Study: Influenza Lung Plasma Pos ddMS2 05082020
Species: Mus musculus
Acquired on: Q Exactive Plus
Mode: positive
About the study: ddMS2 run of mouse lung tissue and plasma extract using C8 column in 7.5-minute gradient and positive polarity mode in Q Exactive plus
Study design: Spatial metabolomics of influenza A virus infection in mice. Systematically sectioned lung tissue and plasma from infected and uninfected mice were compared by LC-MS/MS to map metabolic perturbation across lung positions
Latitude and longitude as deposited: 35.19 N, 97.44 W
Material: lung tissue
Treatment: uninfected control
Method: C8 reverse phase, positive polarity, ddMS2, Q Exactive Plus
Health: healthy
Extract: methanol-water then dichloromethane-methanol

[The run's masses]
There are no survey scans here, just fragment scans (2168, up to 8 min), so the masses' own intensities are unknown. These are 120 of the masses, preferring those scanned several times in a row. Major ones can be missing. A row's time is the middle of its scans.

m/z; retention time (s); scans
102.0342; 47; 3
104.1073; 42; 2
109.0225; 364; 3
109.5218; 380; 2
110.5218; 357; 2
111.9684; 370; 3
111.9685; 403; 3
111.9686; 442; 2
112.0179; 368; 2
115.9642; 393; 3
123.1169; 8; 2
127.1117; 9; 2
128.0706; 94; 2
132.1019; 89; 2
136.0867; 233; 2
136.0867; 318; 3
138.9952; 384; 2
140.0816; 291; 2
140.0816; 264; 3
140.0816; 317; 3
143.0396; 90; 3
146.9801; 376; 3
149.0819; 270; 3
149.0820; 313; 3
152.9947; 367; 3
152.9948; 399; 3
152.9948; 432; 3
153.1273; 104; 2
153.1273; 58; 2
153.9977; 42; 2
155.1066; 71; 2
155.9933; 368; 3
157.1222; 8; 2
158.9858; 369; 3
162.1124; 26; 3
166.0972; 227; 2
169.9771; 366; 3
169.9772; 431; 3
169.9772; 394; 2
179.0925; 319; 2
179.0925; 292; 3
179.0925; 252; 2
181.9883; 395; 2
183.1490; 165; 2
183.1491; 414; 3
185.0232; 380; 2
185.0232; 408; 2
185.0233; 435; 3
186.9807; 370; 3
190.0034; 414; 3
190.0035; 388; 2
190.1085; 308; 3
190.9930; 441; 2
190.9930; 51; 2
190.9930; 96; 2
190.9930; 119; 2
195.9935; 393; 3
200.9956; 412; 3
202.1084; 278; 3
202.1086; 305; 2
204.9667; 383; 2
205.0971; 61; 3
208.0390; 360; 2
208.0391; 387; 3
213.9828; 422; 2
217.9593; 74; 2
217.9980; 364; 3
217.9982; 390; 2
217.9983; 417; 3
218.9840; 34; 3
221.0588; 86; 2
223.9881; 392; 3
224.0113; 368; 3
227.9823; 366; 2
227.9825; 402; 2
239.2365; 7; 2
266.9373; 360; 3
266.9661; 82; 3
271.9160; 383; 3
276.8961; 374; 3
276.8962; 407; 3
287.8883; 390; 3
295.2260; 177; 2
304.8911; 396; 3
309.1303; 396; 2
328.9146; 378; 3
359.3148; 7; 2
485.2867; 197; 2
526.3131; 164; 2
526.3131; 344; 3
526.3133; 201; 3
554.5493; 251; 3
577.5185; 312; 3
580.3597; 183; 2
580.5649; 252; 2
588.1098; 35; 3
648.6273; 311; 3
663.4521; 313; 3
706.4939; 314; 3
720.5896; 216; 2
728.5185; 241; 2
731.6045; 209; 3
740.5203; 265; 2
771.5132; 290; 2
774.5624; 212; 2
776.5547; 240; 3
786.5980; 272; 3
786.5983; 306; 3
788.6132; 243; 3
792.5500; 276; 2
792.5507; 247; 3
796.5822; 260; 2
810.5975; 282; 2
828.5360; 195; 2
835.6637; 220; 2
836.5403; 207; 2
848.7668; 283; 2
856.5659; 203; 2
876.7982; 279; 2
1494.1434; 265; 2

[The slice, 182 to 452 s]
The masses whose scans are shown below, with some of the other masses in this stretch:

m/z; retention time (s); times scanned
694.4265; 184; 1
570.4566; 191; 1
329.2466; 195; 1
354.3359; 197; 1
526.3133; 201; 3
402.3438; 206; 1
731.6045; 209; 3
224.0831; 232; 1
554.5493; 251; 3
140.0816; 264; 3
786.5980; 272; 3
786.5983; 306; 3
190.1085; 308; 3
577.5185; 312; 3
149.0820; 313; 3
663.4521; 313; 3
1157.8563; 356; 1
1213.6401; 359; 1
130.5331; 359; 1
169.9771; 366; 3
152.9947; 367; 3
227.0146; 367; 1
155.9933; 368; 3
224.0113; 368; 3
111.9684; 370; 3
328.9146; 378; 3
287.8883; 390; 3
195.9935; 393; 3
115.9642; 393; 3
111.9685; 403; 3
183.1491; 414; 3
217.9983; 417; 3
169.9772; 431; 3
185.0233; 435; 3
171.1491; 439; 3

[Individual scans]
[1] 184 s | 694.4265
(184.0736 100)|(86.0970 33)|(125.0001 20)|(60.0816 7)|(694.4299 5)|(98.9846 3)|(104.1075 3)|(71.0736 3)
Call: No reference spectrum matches. Ranked ion formulas (unconfirmed): C34H65NO11P+ 0.57; C39H61NNaO8+ 0.13. The first would be C34H64NO11P as [M+H]+. Assuming C34H65NO11P+: assigned product ions: 184.0736 C5H15NO4P+, 125.0001 C2H6O4P+, 86.0970 C5H12N+, 60.0816 C3H10N+.

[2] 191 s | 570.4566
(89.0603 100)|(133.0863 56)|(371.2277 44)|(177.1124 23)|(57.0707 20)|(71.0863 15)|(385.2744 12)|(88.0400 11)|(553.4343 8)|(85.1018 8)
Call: Tentative composition C29H64NO9+. Confidence 0.81.
Assigned peaks:
  57.0707 = C4H9+
  71.0863 = C5H11+
  85.1018 = C6H13+
  89.0603 = C4H9O2+
  133.0863 = C6H13O3+
  177.1124 = C8H17O4+
  371.2277 = C16H35O9+ (loss of C13H29N)
  553.4343 = C29H61O9+ (loss of NH3)

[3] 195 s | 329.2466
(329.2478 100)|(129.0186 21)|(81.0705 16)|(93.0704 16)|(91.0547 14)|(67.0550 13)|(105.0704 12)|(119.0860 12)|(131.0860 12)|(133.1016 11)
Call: The ion is C22H33O2+. Confidence 1.00.
Assigned peaks:
  67.0550 = C5H7+
  81.0705 = C6H9+
  91.0547 = C7H7+
  93.0704 = C7H9+
  105.0704 = C8H9+
  119.0860 = C9H11+
  131.0860 = C10H11+ (loss of C12H22O2)
  133.1016 = C10H13+ (loss of C12H20O2)
  329.2478 = C22H33O2+ precursor

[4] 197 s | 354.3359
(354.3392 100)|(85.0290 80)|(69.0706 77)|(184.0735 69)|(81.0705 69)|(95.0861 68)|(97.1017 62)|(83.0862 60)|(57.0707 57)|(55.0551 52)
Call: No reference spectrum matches. No confident formula. Small ions: 97.1017 C7H13+, 95.0861 C7H11+, 85.0290 C4H5O2+, 83.0862 C6H11+, 81.0705 C6H9+, 69.0706 C5H9+, 57.0707 C4H9+, 55.0551 C4H7+.

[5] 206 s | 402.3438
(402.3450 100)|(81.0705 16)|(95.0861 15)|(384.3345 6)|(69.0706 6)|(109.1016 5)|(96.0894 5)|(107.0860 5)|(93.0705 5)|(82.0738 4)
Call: Likely formula C27H44O2 ([M+H]+, ion C27H45O2+). What was isolated is the M+1 isotope of that ion. Confidence 0.87.

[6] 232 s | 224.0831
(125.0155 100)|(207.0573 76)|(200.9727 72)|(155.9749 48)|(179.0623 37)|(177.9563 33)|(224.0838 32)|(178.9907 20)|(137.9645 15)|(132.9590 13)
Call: The ion is C12H15ClNO+. A better scan would help confirm this. Confidence 0.98.
Assigned peaks:
  125.0155 = C7H6Cl+ (loss of C5H9NO)
  179.0623 = C11H12Cl+ (loss of CH3NO)
  207.0573 = C12H12ClO+ (loss of NH3)
  224.0838 = C12H15ClNO+ precursor

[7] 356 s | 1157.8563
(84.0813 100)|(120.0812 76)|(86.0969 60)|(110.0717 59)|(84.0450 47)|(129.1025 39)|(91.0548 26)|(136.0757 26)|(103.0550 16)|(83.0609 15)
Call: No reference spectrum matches. No confident formula. Small ions: 120.0812 C8H10N+, 110.0717 C5H8N3+, 103.0550 C8H7+, 91.0548 C7H7+, 86.0969 C5H12N+, 84.0813 C5H10N+, 84.0450 C4H6NO+, 83.0609 C4H7N2+.

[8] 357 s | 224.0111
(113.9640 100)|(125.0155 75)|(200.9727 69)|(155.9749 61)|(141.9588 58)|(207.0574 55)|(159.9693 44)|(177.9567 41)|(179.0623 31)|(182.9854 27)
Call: Likely inorganic or metal-containing ion. Confidence 0.80.

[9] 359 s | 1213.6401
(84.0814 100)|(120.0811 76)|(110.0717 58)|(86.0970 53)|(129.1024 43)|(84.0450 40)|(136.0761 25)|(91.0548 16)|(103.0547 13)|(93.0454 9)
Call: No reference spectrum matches. No confident formula. Small ions: 136.0761 C8H10NO+, 120.0811 C8H10N+, 110.0717 C5H8N3+, 103.0547 C8H7+, 93.0454 C5H5N2+, 91.0548 C7H7+, 86.0970 C5H12N+, 84.0814 C5H10N+, 84.0450 C4H6NO+.

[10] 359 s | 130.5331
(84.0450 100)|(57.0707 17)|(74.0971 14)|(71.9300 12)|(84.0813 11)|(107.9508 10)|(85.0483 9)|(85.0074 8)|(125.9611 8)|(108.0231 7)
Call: Likely inorganic or metal-containing ion. A better scan would help confirm this. Confidence 0.78.

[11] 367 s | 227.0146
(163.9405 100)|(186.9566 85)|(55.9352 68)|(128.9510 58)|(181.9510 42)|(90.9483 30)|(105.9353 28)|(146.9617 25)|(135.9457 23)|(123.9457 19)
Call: Likely inorganic or metal-containing ion. Confidence 0.80.

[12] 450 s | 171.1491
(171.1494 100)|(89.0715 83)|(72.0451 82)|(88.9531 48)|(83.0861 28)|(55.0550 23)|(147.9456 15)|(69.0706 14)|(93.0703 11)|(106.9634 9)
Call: Likely formula C9H18N2O ([M+H]+, ion C9H19N2O+). Confidence 0.87.
Assigned peaks:
  55.0550 = C4H7+ (loss of C5H12N2O)
  69.0706 = C5H9+ (loss of C4H10N2O)
  72.0451 = C3H6NO+ (loss of C6H13N)
  83.0861 = C6H11+ (loss of C3H8N2O)
  89.0715 = C3H9N2O+ (loss of C6H10)
  93.0703 = C7H9+
  171.1494 = C9H19N2O+ precursor
Structure candidates for C9H18N2O [M+H]+, most likely first:
  3-Cyclohexyl-1,1-dimethylurea, CN(C)C(=O)NC1CCCCC1 (24%)
  not listed (76%)

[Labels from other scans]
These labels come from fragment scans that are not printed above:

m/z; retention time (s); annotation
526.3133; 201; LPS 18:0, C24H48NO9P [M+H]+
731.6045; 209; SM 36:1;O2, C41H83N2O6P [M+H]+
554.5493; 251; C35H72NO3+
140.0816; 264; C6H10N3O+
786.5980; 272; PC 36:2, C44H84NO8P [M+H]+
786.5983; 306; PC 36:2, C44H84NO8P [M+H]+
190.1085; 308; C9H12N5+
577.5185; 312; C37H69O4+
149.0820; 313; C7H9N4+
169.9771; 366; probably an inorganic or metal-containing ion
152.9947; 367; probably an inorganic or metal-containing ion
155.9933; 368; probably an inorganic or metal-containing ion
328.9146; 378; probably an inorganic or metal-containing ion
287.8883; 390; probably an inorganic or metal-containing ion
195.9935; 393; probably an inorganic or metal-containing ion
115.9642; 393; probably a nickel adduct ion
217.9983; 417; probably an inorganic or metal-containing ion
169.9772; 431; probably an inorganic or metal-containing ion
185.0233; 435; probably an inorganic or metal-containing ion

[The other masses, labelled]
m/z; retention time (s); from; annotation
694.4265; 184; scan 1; unlabelled
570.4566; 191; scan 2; tentatively C29H64NO9+
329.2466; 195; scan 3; C22H33O2+
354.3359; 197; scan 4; unlabelled
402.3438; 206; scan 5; perhaps an isotope peak of C27H45O2+
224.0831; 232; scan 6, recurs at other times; probably C12H15ClNO+ (perhaps background, or a peak's tail)
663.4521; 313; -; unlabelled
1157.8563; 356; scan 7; unlabelled
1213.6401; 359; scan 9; unlabelled
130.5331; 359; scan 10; probably an inorganic or metal-containing ion
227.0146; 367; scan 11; probably an inorganic or metal-containing ion
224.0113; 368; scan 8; probably an inorganic or metal-containing ion
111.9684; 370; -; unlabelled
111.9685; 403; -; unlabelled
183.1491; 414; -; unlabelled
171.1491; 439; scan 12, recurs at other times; probably C9H18N2O [M+H]+ (perhaps background, or a peak's tail)